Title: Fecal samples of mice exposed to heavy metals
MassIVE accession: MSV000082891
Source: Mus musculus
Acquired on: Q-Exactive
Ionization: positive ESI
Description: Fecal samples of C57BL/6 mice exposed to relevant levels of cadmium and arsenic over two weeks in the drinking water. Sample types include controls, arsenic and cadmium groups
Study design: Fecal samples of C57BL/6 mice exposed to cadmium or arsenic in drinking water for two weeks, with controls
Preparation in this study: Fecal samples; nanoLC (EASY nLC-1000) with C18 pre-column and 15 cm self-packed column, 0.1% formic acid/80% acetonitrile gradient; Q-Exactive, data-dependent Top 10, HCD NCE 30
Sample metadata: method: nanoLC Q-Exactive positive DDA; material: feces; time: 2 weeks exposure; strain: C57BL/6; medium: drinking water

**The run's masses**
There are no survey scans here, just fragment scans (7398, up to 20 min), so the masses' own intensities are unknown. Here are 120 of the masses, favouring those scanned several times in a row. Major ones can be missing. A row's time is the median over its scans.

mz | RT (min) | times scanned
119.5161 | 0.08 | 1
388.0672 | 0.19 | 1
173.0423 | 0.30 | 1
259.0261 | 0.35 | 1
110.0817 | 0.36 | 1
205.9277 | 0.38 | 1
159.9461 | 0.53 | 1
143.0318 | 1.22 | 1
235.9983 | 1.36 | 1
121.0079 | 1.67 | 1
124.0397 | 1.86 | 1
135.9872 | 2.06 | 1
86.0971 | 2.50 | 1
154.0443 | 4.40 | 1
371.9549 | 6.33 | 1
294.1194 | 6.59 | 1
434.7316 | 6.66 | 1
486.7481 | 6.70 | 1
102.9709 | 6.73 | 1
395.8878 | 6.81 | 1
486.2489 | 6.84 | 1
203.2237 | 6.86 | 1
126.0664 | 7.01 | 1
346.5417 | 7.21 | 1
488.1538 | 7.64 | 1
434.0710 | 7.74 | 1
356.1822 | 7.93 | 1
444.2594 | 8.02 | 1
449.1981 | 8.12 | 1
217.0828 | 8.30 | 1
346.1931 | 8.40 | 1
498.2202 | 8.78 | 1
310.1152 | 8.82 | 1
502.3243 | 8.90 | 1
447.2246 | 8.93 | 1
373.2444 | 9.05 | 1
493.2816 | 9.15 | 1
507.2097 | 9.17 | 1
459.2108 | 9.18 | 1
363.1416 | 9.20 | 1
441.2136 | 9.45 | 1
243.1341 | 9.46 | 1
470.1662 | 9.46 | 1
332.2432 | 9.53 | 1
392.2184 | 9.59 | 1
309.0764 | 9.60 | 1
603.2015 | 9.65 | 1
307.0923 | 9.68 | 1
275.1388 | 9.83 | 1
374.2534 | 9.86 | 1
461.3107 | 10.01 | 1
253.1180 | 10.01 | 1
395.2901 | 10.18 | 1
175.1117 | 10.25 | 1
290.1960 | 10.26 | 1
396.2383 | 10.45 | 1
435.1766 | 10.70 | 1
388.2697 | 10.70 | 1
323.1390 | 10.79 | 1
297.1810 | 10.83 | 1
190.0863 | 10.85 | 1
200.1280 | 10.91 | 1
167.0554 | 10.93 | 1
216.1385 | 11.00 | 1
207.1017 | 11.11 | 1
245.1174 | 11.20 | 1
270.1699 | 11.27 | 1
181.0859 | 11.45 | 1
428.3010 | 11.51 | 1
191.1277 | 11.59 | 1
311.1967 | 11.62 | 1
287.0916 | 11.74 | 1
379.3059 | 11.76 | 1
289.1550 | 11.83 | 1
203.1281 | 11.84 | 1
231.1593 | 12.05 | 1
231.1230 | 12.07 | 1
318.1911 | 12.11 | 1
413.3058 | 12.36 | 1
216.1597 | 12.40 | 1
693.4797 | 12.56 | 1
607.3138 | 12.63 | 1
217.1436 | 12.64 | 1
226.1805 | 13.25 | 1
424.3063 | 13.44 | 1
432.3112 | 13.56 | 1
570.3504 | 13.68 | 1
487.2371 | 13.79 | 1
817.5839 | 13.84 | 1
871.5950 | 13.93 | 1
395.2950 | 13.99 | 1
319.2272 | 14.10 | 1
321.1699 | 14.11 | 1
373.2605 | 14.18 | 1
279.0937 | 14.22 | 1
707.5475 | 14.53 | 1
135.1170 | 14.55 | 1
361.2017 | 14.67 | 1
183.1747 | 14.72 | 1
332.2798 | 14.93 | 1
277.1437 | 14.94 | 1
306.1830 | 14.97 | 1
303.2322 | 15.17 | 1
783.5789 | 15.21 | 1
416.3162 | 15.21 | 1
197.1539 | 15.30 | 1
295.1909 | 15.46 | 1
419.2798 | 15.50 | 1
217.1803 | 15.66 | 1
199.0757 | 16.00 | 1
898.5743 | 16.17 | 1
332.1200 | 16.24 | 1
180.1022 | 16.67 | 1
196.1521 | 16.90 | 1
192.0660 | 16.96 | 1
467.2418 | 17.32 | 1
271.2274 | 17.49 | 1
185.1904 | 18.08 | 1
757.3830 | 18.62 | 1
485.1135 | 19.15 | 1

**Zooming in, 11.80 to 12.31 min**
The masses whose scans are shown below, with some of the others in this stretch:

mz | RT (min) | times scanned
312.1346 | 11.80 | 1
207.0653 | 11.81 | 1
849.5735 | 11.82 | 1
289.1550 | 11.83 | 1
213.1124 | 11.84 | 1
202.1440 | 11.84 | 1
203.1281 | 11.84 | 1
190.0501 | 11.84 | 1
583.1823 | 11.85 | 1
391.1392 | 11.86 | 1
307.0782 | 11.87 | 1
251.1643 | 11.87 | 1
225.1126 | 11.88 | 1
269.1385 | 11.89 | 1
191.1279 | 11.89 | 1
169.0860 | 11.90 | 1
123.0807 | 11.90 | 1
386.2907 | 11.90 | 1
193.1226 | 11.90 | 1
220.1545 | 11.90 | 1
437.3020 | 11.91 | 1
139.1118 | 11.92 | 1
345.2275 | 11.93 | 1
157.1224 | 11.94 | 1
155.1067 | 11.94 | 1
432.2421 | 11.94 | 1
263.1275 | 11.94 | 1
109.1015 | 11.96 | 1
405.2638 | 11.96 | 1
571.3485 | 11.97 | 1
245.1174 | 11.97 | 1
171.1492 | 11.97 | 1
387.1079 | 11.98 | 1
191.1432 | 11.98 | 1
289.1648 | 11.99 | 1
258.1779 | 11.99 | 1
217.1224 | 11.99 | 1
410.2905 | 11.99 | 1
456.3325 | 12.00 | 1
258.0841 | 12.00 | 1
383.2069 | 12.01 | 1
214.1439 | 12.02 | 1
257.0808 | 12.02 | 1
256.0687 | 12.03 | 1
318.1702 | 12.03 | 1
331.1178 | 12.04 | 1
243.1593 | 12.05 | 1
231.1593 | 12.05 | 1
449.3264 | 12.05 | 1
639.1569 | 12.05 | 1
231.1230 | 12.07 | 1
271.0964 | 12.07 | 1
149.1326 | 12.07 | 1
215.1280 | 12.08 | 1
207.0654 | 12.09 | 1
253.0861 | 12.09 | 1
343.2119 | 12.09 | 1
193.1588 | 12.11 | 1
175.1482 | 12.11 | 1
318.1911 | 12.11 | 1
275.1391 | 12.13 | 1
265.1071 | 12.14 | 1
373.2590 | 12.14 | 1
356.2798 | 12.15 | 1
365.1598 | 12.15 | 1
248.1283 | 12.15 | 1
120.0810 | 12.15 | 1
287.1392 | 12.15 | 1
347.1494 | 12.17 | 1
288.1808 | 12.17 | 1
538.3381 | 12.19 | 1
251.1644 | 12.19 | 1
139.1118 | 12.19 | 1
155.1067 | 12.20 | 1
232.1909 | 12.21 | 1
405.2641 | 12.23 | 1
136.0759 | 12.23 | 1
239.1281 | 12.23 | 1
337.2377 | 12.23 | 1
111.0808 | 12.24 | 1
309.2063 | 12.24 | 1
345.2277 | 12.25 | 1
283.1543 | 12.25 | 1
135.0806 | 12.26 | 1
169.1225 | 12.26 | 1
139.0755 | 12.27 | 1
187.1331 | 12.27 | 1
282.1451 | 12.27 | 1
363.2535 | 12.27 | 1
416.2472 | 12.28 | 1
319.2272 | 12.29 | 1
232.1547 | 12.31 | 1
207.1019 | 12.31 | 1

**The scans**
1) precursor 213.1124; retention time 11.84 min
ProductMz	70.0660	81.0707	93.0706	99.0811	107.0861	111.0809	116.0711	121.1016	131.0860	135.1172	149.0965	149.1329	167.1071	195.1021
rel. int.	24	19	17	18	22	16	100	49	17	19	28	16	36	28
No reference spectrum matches. Formula: undetermined. Precursor loses H2O to 195.1021, CH2O2 to 167.1071, CH2O2 + H2O to 149.0965, C5H8O4 to 81.0707. Low-mass fragments fit 135.1172 C10H15+, 121.1016 C9H13+, 111.0809 C7H11O+, 107.0861 C8H11+, 99.0811 C6H11O+, 93.0706 C7H9+, 81.0707 C6H9+, 70.0660 C4H8N+. Possible markers: 70.0660 (proline immonium).

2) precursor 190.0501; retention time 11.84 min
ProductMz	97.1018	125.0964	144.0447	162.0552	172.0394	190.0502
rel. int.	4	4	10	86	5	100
Likely formula C10H7NO3 ([M+H]+, ion C10H8NO3+). A better scan would help confirm this.
Chance of each structure for C10H7NO3 [M+H]+:
8-hydroxy-2-quinolinecarboxylic acid, O=C(O)c1ccc2cccc(O)c2n1 0.18
Kynurenic acid, O=C(O)c1cc(=O)c2ccccc2[nH]1 0.03
other 0.79
Assigned peaks:
144.0447: C9H6NO+ (loss of CH2O2)
162.0552: C9H8NO2+ (loss of CO)
172.0394: C10H6NO2+ (loss of H2O)
190.0502: C10H8NO3+ precursor

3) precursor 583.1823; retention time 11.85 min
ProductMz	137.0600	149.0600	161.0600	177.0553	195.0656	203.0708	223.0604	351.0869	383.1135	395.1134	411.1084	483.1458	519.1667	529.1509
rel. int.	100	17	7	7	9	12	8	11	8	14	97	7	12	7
Likely formula C30H30O12 ([M+H]+, ion C30H31O12+). A better scan would help confirm this.
Assigned peaks:
137.0600: C8H9O2+
149.0600: C9H9O2+
161.0600: C10H9O2+
177.0553: C10H9O3+
195.0656: C10H11O4+
203.0708: C12H11O3+
223.0604: C11H11O5+
351.0869: C20H15O6+
383.1135: C21H19O7+
395.1134: C22H19O7+
411.1084: C22H19O8+
483.1458: C29H23O7+
519.1667: C29H27O9+ (loss of CH2O2 + H2O)
529.1509: C30H25O9+ (loss of 3 H2O)

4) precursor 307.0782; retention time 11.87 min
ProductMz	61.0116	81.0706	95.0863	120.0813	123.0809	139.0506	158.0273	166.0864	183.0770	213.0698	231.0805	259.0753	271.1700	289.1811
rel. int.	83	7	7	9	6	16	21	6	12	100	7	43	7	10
Likely formula C11H18N2O4S2 ([M+H]+, ion C11H19N2O4S2+).
Assigned peaks:
61.0116: C2H5S+
81.0706: C6H9+
95.0863: C7H11+
120.0813: C8H10N+
123.0809: C8H11O+
139.0506: C6H7N2O2+
158.0273: C6H8NO2S+
166.0864: C9H12NO2+
183.0770: C8H11N2O3+
213.0698: C9H13N2O2S+ (loss of C2H6O2S)
231.0805: C9H15N2O3S+ (loss of C2H4OS)
259.0753: C10H15N2O4S+ (loss of CH4S)

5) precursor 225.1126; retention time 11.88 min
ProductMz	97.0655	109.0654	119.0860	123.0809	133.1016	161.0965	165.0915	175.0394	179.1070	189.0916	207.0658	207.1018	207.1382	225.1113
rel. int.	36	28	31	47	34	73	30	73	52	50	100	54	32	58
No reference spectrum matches. Formula: undetermined. Precursor loses H2O to 207.1018, 2 H2O to 189.0916, CH2O2 to 179.1070, CH2O2 + H2O to 161.0965. Low-mass fragments fit 133.1016 C10H13+, 123.0809 C8H11O+, 119.0860 C9H11+, 109.0654 C7H9O+, 97.0655 C6H9O+.

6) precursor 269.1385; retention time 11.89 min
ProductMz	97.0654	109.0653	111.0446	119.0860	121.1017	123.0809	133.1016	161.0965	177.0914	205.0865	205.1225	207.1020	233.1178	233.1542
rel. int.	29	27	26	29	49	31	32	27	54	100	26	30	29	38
The ion is C14H21O5+.
Assigned peaks:
97.0654: C6H9O+
109.0653: C7H9O+
111.0446: C6H7O2+
119.0860: C9H11+
121.1017: C9H13+
123.0809: C8H11O+
133.1016: C10H13+
161.0965: C11H13O+
177.0914: C11H13O2+ (loss of C3H8O3)
205.0865: C12H13O3+
205.1225: C13H17O2+ (loss of CH2O2 + H2O)
207.1020: C12H15O3+ (loss of C2H6O2)
233.1178: C14H17O3+ (loss of 2 H2O)

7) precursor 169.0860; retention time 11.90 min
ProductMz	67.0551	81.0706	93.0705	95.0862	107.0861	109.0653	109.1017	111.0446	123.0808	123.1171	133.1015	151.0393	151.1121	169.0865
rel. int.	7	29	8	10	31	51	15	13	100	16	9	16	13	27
The ion is C9H13O3+.
Assigned peaks:
67.0551: C5H7+
81.0706: C6H9+ (loss of C3H4O3)
93.0705: C7H9+ (loss of C2H4O3)
95.0862: C7H11+ (loss of C2H2O3)
107.0861: C8H11+ (loss of CH2O3)
109.0653: C7H9O+ (loss of C2H4O2)
111.0446: C6H7O2+ (loss of C3H6O)
123.0808: C8H11O+ (loss of CH2O2)
169.0865: C9H13O3+ precursor

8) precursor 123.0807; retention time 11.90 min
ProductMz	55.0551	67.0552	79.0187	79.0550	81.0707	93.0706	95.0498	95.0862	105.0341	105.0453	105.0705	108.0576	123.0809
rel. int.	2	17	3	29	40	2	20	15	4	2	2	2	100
The ion is C8H11O+.
Assigned peaks:
55.0551: C4H7+ (loss of C4H4O)
67.0552: C5H7+ (loss of C3H4O)
79.0187: C5H3O+ (loss of C3H8)
79.0550: C6H7+ (loss of C2H4O)
81.0707: C6H9+ (loss of C2H2O)
93.0706: C7H9+ (loss of CH2O)
95.0498: C6H7O+ (loss of C2H4)
95.0862: C7H11+ (loss of CO)
105.0705: C8H9+ (loss of H2O)
123.0809: C8H11O+ precursor

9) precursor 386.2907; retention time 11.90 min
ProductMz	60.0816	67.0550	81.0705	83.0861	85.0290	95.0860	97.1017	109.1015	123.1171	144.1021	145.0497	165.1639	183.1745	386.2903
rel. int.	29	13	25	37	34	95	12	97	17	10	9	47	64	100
Likely formula C21H39NO5 ([M+H]+, ion C21H40NO5+).
Assigned peaks:
60.0816: C3H10N+
67.0550: C5H7+
81.0705: C6H9+
83.0861: C6H11+
85.0290: C4H5O2+
95.0860: C7H11+
97.1017: C7H13+
109.1015: C8H13+
123.1171: C9H15+
144.1021: C7H14NO2+
145.0497: C6H9O4+
165.1639: C12H21+
183.1745: C12H23O+
386.2903: C21H40NO5+ precursor

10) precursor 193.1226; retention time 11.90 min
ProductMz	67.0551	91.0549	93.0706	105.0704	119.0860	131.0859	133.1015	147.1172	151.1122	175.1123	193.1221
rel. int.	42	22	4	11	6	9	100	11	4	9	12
The ion is C12H17O2+. May be an in-source fragment.
Assigned peaks:
67.0551: C5H7+
91.0549: C7H7+
93.0706: C7H9+
105.0704: C8H9+ (loss of C4H8O2)
119.0860: C9H11+ (loss of C3H6O2)
131.0859: C10H11+ (loss of C2H6O2)
133.1015: C10H13+ (loss of C2H4O2)
147.1172: C11H15+ (loss of CH2O2)
151.1122: C10H15O+ (loss of C2H2O)
175.1123: C12H15O+ (loss of H2O)
193.1221: C12H17O2+ precursor

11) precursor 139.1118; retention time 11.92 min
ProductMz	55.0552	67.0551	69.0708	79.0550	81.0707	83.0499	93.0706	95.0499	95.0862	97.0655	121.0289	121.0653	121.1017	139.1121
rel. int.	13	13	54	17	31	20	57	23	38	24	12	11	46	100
The ion is C9H15O+.
Assigned peaks:
55.0552: C4H7+ (loss of C5H8O)
67.0551: C5H7+ (loss of C4H8O)
69.0708: C5H9+ (loss of C4H6O)
79.0550: C6H7+ (loss of C3H8O)
81.0707: C6H9+ (loss of C3H6O)
83.0499: C5H7O+ (loss of C4H8)
93.0706: C7H9+ (loss of C2H6O)
95.0499: C6H7O+ (loss of C3H8)
95.0862: C7H11+ (loss of C2H4O)
97.0655: C6H9O+ (loss of C3H6)
121.1017: C9H13+ (loss of H2O)
139.1121: C9H15O+ precursor

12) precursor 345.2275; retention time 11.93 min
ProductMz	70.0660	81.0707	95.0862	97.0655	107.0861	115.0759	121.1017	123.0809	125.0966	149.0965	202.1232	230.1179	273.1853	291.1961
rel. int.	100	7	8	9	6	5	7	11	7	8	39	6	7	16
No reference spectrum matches. Formula: undetermined. Precursor loses 3 H2O to 291.1961. Low-mass fragments fit 125.0966 C8H13O+, 123.0809 C8H11O+, 121.1017 C9H13+, 115.0759 C6H11O2+, 107.0861 C8H11+, 97.0655 C6H9O+, 95.0862 C7H11+, 81.0707 C6H9+, 70.0660 C4H8N+. Possible markers: 70.0660 (proline immonium).

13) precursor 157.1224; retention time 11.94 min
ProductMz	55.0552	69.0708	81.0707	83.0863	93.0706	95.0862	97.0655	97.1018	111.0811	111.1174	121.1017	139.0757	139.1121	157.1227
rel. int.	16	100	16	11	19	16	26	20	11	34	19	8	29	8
The ion is C9H17O2+.
Assigned peaks:
55.0552: C4H7+
69.0708: C5H9+ (loss of C4H8O2)
81.0707: C6H9+ (loss of C3H8O2)
83.0863: C6H11+ (loss of C3H6O2)
93.0706: C7H9+
95.0862: C7H11+ (loss of C2H6O2)
97.0655: C6H9O+ (loss of C3H8O)
97.1018: C7H13+ (loss of C2H4O2)
111.0811: C7H11O+ (loss of C2H6O)
111.1174: C8H15+ (loss of CH2O2)
121.1017: C9H13+ (loss of 2 H2O)
139.1121: C9H15O+ (loss of H2O)
157.1227: C9H17O2+ precursor

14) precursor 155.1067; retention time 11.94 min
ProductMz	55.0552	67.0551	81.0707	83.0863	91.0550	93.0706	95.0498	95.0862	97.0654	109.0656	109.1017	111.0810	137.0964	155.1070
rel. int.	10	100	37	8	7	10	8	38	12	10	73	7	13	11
The ion is C9H15O2+.
Assigned peaks:
55.0552: C4H7+
67.0551: C5H7+ (loss of C4H8O2)
81.0707: C6H9+ (loss of C3H6O2)
83.0863: C6H11+ (loss of C3H4O2)
91.0550: C7H7+
93.0706: C7H9+ (loss of C2H6O2)
95.0498: C6H7O+ (loss of C3H8O)
95.0862: C7H11+ (loss of C2H4O2)
97.0654: C6H9O+ (loss of C3H6O)
109.0656: C7H9O+ (loss of C2H6O)
109.1017: C8H13+ (loss of CH2O2)
111.0810: C7H11O+ (loss of C2H4O)
137.0964: C9H13O+ (loss of H2O)
155.1070: C9H15O2+ precursor

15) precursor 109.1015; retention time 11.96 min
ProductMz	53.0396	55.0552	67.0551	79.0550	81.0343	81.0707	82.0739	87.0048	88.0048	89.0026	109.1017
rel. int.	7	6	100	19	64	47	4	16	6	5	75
The ion is C8H13+.
Assigned peaks:
53.0396: C4H5+ (loss of C4H8)
55.0552: C4H7+ (loss of C4H6)
67.0551: C5H7+ (loss of C3H6)
79.0550: C6H7+ (loss of C2H6)
81.0707: C6H9+ (loss of C2H4)
109.1017: C8H13+ precursor

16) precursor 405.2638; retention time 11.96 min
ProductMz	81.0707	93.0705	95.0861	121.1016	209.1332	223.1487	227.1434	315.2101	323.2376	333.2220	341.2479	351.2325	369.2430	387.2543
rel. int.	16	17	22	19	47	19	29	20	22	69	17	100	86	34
Tentatively 7alpha,12alpha-dihydroxy-3-oxochol-4-en-24-oate, CC(CCC(=O)O)C1CCC2C3C(O)CC4=CC(=O)CCC4(C)C3CC(O)C12C or a related isomer (C24H36O5, [M+H]+). Likely class: Steroids and steroid derivatives.
Chance of each structure for C24H36O5 [M+H]+:
7alpha,12alpha-dihydroxy-3-oxochol-4-en-24-oate, CC(CCC(=O)O)C1CCC2C3C(O)CC4=CC(=O)CCC4(C)C3CC(O)C12C 0.18
3alpha,12alpha-Dihydroxy-6-oxo-5beta-chol-7-en-24-oic Acid, CC(CCC(=O)O)C1CCC2C3=CC(=O)C4CC(O)CCC4(C)C3CC(O)C21C 0.12
other 0.70
Assigned peaks:
81.0707: C6H9+
93.0705: C7H9+
95.0861: C7H11+
121.1016: C9H13+
209.1332: C16H17+
227.1434: C16H19O+
323.2376: C23H31O+
333.2220: C24H29O+
341.2479: C23H33O2+ (loss of CH2O2 + H2O)
351.2325: C24H31O2+ (loss of 3 H2O)
369.2430: C24H33O3+ (loss of 2 H2O)
387.2543: C24H35O4+ (loss of H2O)

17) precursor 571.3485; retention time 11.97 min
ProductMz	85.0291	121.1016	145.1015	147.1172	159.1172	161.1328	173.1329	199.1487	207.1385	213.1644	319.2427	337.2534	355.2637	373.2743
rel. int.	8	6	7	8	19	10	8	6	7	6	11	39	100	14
Likely formula C30H50O10 ([M+H]+, ion C30H51O10+). Much of the strong signal is not assigned to this ion.

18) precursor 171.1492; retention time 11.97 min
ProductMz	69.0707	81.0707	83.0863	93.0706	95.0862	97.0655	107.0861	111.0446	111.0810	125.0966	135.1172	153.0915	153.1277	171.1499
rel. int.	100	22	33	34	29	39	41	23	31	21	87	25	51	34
Likely formula C9H18N2O ([M+H]+, ion C9H19N2O+). A better scan would help confirm this.
Chance of each structure for C9H18N2O [M+H]+:
3-Cyclohexyl-1,1-dimethylurea, CN(C)C(=O)NC1CCCCC1 0.20
other 0.80
Assigned peaks:
69.0707: C5H9+
81.0707: C6H9+ (loss of C3H10N2O)
83.0863: C6H11+ (loss of C3H8N2O)
93.0706: C7H9+
95.0862: C7H11+ (loss of C2H8N2O)
97.0655: C6H9O+ (loss of C3H10N2)
107.0861: C8H11+
111.0810: C7H11O+ (loss of C2H8N2)
125.0966: C8H13O+ (loss of CH6N2)
171.1499: C9H19N2O+ precursor

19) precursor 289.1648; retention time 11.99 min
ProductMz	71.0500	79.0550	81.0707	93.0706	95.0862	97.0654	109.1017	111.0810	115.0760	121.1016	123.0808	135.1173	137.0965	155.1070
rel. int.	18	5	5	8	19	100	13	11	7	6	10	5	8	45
Tentative composition C14H25O6+.
Assigned peaks:
71.0500: C4H7O+
79.0550: C6H7+
81.0707: C6H9+
93.0706: C7H9+
95.0862: C7H11+
97.0654: C6H9O+
109.1017: C8H13+
111.0810: C7H11O+
115.0760: C6H11O2+
121.1016: C9H13+
123.0808: C8H11O+
135.1173: C10H15+
137.0965: C9H13O+
155.1070: C9H15O2+

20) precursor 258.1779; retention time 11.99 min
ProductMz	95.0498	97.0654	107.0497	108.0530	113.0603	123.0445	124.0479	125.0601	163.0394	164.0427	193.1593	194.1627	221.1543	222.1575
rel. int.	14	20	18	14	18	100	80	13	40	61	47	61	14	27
Tentative composition C14H25O4+. What was isolated is the M+1 isotope of that ion.

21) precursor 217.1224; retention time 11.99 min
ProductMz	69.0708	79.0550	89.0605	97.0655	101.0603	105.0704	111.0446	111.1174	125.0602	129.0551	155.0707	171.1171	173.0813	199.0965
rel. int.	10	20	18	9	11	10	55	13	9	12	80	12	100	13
The ion is C14H17O2+.

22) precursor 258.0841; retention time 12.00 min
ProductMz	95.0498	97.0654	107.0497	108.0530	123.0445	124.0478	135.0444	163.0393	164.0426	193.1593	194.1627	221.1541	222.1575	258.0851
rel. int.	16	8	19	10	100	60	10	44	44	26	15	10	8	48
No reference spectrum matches. Formula: undetermined. Low-mass fragments fit 107.0497 C7H7O+, 97.0654 C6H9O+, 95.0498 C6H7O+.

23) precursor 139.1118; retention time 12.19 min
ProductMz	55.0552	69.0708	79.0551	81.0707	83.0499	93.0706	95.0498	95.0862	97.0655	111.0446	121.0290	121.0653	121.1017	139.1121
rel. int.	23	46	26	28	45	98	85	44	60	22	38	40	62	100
The ion is C9H15O+.
Assigned peaks:
55.0552: C4H7+ (loss of C5H8O)
69.0708: C5H9+ (loss of C4H6O)
79.0551: C6H7+ (loss of C3H8O)
81.0707: C6H9+ (loss of C3H6O)
83.0499: C5H7O+ (loss of C4H8)
93.0706: C7H9+ (loss of C2H6O)
95.0498: C6H7O+ (loss of C3H8)
95.0862: C7H11+ (loss of C2H4O)
97.0655: C6H9O+ (loss of C3H6)
121.1017: C9H13+ (loss of H2O)
139.1121: C9H15O+ precursor

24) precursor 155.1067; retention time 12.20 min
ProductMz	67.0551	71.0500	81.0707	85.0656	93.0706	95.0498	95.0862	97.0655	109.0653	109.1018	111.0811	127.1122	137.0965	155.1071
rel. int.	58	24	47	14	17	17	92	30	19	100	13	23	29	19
The ion is C9H15O2+.
Assigned peaks:
67.0551: C5H7+ (loss of C4H8O2)
71.0500: C4H7O+ (loss of C5H8O)
81.0707: C6H9+ (loss of C3H6O2)
85.0656: C5H9O+ (loss of C4H6O)
93.0706: C7H9+ (loss of C2H6O2)
95.0498: C6H7O+ (loss of C3H8O)
95.0862: C7H11+ (loss of C2H4O2)
97.0655: C6H9O+ (loss of C3H6O)
109.0653: C7H9O+ (loss of C2H6O)
109.1018: C8H13+ (loss of CH2O2)
111.0811: C7H11O+ (loss of C2H4O)
127.1122: C8H15O+ (loss of CO)
137.0965: C9H13O+ (loss of H2O)
155.1071: C9H15O2+ precursor

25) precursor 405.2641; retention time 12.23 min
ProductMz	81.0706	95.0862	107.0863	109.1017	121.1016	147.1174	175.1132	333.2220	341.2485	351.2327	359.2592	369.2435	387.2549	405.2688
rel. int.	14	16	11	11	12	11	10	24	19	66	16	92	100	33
Likely formula C24H36O5 ([M+H]+, ion C24H37O5+). Likely class: Steroids and steroid derivatives.
Assigned peaks:
81.0706: C6H9+
95.0862: C7H11+
107.0863: C8H11+
109.1017: C8H13+
121.1016: C9H13+
147.1174: C11H15+
175.1132: C12H15O+
333.2220: C24H29O+
341.2485: C23H33O2+ (loss of CH2O2 + H2O)
351.2327: C24H31O2+ (loss of 3 H2O)
359.2592: C23H35O3+ (loss of CH2O2)
369.2435: C24H33O3+ (loss of 2 H2O)
387.2549: C24H35O4+ (loss of H2O)
405.2688: C24H37O5+ precursor

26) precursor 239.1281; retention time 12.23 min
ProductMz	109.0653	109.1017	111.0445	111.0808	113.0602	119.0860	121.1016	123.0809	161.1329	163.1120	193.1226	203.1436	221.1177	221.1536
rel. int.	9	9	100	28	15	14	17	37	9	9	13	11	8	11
The ion is C13H19O4+.
Assigned peaks:
109.0653: C7H9O+
109.1017: C8H13+
111.0445: C6H7O2+
111.0808: C7H11O+
113.0602: C6H9O2+
119.0860: C9H11+
121.1016: C9H13+
123.0809: C8H11O+
161.1329: C12H17+ (loss of CH2O4)
163.1120: C11H15O+ (loss of C2H4O3)
193.1226: C12H17O2+ (loss of CH2O2)
221.1177: C13H17O3+ (loss of H2O)

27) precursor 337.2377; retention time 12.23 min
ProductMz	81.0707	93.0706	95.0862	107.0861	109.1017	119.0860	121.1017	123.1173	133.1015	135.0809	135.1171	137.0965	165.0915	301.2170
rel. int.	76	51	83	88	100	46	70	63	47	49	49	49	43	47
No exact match. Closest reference: FA 18:2;O3 ([M+H-2H2O]+ 293.2111), shifted by +44.0262 (+C2H4O). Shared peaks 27, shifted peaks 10. Ion formula C20H33O4+. Treat the relationship as a lead only.
Assigned peaks:
81.0707: C6H9+
93.0706: C7H9+
95.0862: C7H11+
107.0861: C8H11+
109.1017: C8H13+
119.0860: C9H11+
121.1017: C9H13+
123.1173: C9H15+
133.1015: C10H13+
135.0809: C9H11O+
135.1171: C10H15+
137.0965: C9H13O+
165.0915: C10H13O2+
301.2170: C20H29O2+ (loss of 2 H2O)

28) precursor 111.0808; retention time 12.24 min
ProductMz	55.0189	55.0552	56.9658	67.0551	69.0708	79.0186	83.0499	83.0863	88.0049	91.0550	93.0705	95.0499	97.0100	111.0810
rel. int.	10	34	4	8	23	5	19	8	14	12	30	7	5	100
The ion is C7H11O+.
Assigned peaks:
55.0189: C3H3O+ (loss of C4H8)
55.0552: C4H7+ (loss of C3H4O)
67.0551: C5H7+ (loss of C2H4O)
69.0708: C5H9+ (loss of C2H2O)
83.0499: C5H7O+ (loss of C2H4)
83.0863: C6H11+ (loss of CO)
93.0705: C7H9+ (loss of H2O)
95.0499: C6H7O+ (loss of CH4)
111.0810: C7H11O+ precursor

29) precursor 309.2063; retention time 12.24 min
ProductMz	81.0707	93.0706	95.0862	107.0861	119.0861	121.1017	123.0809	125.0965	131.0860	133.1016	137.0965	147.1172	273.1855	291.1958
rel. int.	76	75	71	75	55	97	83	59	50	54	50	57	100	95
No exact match. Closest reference: FA 18:2;O3 ([M+H-H2O]+ 311.2217), shifted by -2.0157 (-H2). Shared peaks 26, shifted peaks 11. That gives C18H29O4+. Treat the relationship as a lead only.
Assigned peaks:
81.0707: C6H9+
93.0706: C7H9+
95.0862: C7H11+
107.0861: C8H11+
119.0861: C9H11+
121.1017: C9H13+
123.0809: C8H11O+
125.0965: C8H13O+
131.0860: C10H11+
133.1016: C10H13+
137.0965: C9H13O+
147.1172: C11H15+
273.1855: C18H25O2+ (loss of 2 H2O)
291.1958: C18H27O3+ (loss of H2O)

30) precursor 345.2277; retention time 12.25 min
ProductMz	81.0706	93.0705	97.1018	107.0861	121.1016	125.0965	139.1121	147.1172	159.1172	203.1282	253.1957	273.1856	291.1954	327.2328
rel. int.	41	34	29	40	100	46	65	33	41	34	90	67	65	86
The ion is C18H33O6+. Another ion of the same compound would help confirm this.
Assigned peaks:
81.0706: C6H9+
93.0705: C7H9+
97.1018: C7H13+
107.0861: C8H11+
121.1016: C9H13+
125.0965: C8H13O+
139.1121: C9H15O+
147.1172: C11H15+
159.1172: C12H15+
203.1282: C10H19O4+
273.1856: C18H25O2+
291.1954: C18H27O3+ (loss of 3 H2O)

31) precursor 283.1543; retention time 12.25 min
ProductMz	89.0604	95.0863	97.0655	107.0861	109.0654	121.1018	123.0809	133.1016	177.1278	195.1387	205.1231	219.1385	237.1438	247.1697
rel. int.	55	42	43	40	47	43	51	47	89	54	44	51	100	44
Likely formula C15H22O5 ([M+H]+, ion C15H23O5+).
Assigned peaks:
89.0604: C4H9O2+
95.0863: C7H11+
97.0655: C6H9O+
107.0861: C8H11+
109.0654: C7H9O+
121.1018: C9H13+
123.0809: C8H11O+
133.1016: C10H13+
177.1278: C12H17O+
195.1387: C12H19O2+ (loss of C3H4O3)
205.1231: C13H17O2+ (loss of C2H6O3)
219.1385: C14H19O2+ (loss of CH2O2 + H2O)

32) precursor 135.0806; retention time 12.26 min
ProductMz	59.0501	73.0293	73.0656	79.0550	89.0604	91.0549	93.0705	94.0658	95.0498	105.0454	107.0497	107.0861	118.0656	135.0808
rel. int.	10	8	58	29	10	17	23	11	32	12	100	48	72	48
The ion is C9H11O+.
Assigned peaks:
59.0501: C3H7O+ (loss of C6H4)
79.0550: C6H7+ (loss of C3H4O)
91.0549: C7H7+ (loss of C2H4O)
93.0705: C7H9+ (loss of C2H2O)
95.0498: C6H7O+ (loss of C3H4)
107.0497: C7H7O+ (loss of C2H4)
107.0861: C8H11+ (loss of CO)
135.0808: C9H11O+ precursor

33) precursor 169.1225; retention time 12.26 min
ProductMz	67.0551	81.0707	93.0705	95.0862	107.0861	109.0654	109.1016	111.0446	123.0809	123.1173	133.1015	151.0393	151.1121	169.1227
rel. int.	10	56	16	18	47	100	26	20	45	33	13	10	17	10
The ion is C10H17O2+.
Assigned peaks:
67.0551: C5H7+
81.0707: C6H9+ (loss of C4H8O2)
93.0705: C7H9+ (loss of C3H8O2)
95.0862: C7H11+ (loss of C3H6O2)
107.0861: C8H11+ (loss of C2H6O2)
109.0654: C7H9O+ (loss of C3H8O)
109.1016: C8H13+ (loss of C2H4O2)
111.0446: C6H7O2+ (loss of C4H10)
123.0809: C8H11O+ (loss of C2H6O)
123.1173: C9H15+ (loss of CH2O2)
133.1015: C10H13+ (loss of 2 H2O)
151.1121: C10H15O+ (loss of H2O)
169.1227: C10H17O2+ precursor

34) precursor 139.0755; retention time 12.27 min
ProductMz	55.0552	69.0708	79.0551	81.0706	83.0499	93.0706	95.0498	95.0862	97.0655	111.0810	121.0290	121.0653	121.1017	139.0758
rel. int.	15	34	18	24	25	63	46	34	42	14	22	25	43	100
Likely formula C8H10O2 ([M+H]+, ion C8H11O2+).
Assigned peaks:
55.0552: C4H7+ (loss of C4H4O2)
69.0708: C5H9+ (loss of C3H2O2)
79.0551: C6H7+ (loss of C2H4O2)
81.0706: C6H9+ (loss of C2H2O2)
83.0499: C5H7O+ (loss of C3H4O)
93.0706: C7H9+ (loss of CH2O2)
95.0498: C6H7O+ (loss of C2H4O)
95.0862: C7H11+ (loss of CO2)
97.0655: C6H9O+ (loss of C2H2O)
111.0810: C7H11O+ (loss of CO)
121.0653: C8H9O+ (loss of H2O)
139.0758: C8H11O2+ precursor

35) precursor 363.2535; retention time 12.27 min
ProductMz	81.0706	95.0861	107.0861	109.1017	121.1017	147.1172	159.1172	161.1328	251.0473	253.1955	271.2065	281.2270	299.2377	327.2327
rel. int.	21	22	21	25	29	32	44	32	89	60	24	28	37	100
Likely formula C22H34O4 ([M+H]+, ion C22H35O4+). Likely class: Steroids and steroid derivatives.
Chance of each structure:
Dinorhyocholic acid, CC(C(=O)O)C1CCC2C3C(O)C(O)C4CC(O)CCC4(C)C3CCC12C as [M+H-H2O]+ 0.12
CC1C(=O)OC2CC3C4CCC5CC(O)C(O)CC5(C)C4CCC3(C)C21 as [M+H]+ 0.09
CC(C(=O)O)C1CCC2C3CCC4CC(O)CCC4(C)C3C(=O)CC12C as [M+H]+ 0.08
Dinoravicholic acid, CC(C(=O)O)C1C(O)CC2C3C(O)CC4CC(O)CCC4(C)C3CCC21C as [M+H-H2O]+ 0.07
other 0.64
Assigned peaks:
81.0706: C6H9+
95.0861: C7H11+
107.0861: C8H11+
109.1017: C8H13+
121.1017: C9H13+
147.1172: C11H15+
159.1172: C12H15+
161.1328: C12H17+
253.1955: C19H25+
271.2065: C19H27O+ (loss of C3H8O3)
281.2270: C21H29+
299.2377: C21H31O+ (loss of CH2O2 + H2O)
327.2327: C22H31O2+ (loss of 2 H2O)

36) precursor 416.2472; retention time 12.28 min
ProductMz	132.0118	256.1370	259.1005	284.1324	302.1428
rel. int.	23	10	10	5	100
Formula only (level 4): C21H37NO5S, [M+H]+.
Assigned peaks:
132.0118: C4H6NO2S+
256.1370: C13H22NO2S+
259.1005: C12H19O4S+
284.1324: C14H22NO3S+
302.1428: C14H24NO4S+

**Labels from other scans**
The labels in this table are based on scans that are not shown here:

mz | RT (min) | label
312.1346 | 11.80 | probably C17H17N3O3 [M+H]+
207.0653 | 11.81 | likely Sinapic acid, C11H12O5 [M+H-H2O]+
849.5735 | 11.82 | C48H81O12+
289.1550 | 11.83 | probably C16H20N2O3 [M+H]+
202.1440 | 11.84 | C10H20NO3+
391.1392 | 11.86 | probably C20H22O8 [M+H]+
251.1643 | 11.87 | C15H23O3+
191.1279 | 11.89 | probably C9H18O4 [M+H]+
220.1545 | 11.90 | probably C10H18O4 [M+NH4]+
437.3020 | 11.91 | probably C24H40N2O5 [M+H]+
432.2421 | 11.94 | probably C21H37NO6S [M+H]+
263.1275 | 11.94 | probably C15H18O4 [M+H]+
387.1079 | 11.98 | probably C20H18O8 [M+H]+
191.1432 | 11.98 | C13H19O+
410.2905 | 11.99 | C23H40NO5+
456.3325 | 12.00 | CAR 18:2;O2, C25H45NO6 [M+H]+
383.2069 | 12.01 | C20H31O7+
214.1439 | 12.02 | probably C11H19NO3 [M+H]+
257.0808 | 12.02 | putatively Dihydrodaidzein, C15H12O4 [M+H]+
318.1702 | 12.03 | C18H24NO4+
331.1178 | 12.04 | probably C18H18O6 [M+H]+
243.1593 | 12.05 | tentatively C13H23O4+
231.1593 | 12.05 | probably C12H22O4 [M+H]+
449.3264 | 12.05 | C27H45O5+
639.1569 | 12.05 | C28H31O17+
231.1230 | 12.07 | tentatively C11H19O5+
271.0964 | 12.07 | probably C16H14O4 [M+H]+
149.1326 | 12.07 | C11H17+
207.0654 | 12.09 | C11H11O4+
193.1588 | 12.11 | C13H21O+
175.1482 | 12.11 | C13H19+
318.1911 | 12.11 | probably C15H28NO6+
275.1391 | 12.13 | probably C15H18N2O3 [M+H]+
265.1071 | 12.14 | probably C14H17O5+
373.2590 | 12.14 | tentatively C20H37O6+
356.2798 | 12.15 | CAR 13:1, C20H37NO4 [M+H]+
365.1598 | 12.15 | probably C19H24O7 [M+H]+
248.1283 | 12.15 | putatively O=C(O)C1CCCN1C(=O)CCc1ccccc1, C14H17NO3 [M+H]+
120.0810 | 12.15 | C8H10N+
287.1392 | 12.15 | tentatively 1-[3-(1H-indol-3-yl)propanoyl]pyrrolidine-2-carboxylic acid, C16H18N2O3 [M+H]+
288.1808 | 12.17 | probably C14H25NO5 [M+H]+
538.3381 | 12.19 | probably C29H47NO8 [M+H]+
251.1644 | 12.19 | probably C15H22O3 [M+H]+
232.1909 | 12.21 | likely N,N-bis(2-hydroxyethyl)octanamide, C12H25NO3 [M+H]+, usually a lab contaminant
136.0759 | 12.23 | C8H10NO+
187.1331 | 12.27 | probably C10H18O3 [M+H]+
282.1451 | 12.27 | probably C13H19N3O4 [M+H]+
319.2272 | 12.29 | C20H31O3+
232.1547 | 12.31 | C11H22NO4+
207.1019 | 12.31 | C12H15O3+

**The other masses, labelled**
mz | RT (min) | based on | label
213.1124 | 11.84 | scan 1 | not assigned
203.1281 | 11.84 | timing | probably [M+H]+ of the molecule that gives 220.1545 (C10H18O4)
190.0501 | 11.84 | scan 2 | probably C10H7NO3 [M+H]+
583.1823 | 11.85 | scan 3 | probably C30H30O12 [M+H]+
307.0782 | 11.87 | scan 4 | probably C11H18N2O4S2 [M+H]+
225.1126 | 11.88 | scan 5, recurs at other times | not assigned (perhaps background, or a peak's tail)
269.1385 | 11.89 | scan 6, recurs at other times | C14H21O5+ (perhaps background, or a peak's tail)
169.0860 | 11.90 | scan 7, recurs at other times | C9H13O3+ (perhaps background, or a peak's tail)
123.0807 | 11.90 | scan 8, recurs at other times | C8H11O+ (perhaps background, or a peak's tail)
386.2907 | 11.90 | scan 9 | probably C21H39NO5 [M+H]+
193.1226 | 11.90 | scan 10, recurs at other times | C12H17O2+ (perhaps background, or a peak's tail)
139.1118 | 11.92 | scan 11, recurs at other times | C9H15O+ (perhaps background, or a peak's tail)
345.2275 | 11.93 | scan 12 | not assigned
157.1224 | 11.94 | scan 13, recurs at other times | C9H17O2+ (perhaps background, or a peak's tail)
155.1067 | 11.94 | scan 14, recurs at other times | C9H15O2+ (perhaps background, or a peak's tail)
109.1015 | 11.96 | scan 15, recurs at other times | C8H13+ (perhaps background, or a peak's tail)
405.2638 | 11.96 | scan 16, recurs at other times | tentatively 7alpha,12alpha-dihydroxy-3-oxochol-4-en-24-oate or an isomer, C24H36O5 [M+H]+ (perhaps background, or a peak's tail)
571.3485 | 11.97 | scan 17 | probably C30H50O10 [M+H]+ (the spectrum may be mixed)
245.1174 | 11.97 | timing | probably [M+H-H2O]+ of the molecule that gives 263.1275 (C15H18O4)
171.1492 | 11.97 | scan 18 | probably C9H18N2O [M+H]+
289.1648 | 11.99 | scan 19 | tentatively C14H25O6+
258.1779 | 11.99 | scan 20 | perhaps an isotope peak of C14H25O4+
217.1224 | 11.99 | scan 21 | probably C14H17O2+
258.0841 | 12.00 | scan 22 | not assigned
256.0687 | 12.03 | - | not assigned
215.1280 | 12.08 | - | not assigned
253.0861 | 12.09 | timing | probably [M+H-H2O]+ of the molecule that gives 271.0964 (C16H14O4)
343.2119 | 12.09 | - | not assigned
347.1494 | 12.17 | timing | probably [M+H-H2O]+ of the molecule that gives 365.1598 (C19H24O7)
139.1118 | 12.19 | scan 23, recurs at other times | C9H15O+ (perhaps background, or a peak's tail)
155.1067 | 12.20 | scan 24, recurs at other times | C9H15O2+ (perhaps background, or a peak's tail)
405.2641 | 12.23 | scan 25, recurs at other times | probably C24H36O5 [M+H]+ (perhaps background, or a peak's tail)
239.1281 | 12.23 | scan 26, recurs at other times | C13H19O4+ (perhaps background, or a peak's tail)
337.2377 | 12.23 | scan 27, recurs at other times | C20H33O4+ (perhaps background, or a peak's tail)
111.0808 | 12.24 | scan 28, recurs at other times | C7H11O+ (perhaps background, or a peak's tail)
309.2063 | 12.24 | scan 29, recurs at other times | C18H29O4+ (perhaps background, or a peak's tail)
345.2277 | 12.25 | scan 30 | probably C18H33O6+
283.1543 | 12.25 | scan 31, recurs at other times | probably C15H22O5 [M+H]+ (perhaps background, or a peak's tail)
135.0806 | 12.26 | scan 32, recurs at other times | C9H11O+ (perhaps background, or a peak's tail)
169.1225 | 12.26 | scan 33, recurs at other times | C10H17O2+ (perhaps background, or a peak's tail)
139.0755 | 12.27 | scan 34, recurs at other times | probably C8H10O2 [M+H]+ (perhaps background, or a peak's tail)
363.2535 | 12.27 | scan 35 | probably C22H34O4 [M+H]+
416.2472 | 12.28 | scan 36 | probably C21H37NO5S [M+H]+

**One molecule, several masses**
- At 11.90 min, 2 masses probably come from one molecule, C10H18O4: 220.1545 [M+NH4]+ and 203.1281 [M+H]+.
- At 11.94 min, 2 masses probably come from one molecule, C15H18O4: 263.1275 [M+H]+ and 245.1174 [M+H-H2O]+.
- At 12.07 min, 2 masses probably come from one molecule, C16H14O4: 271.0964 [M+H]+ and 253.0861 [M+H-H2O]+.
- At 12.15 min, 2 masses probably come from one molecule, C19H24O7: 365.1598 [M+H]+ and 347.1494 [M+H-H2O]+.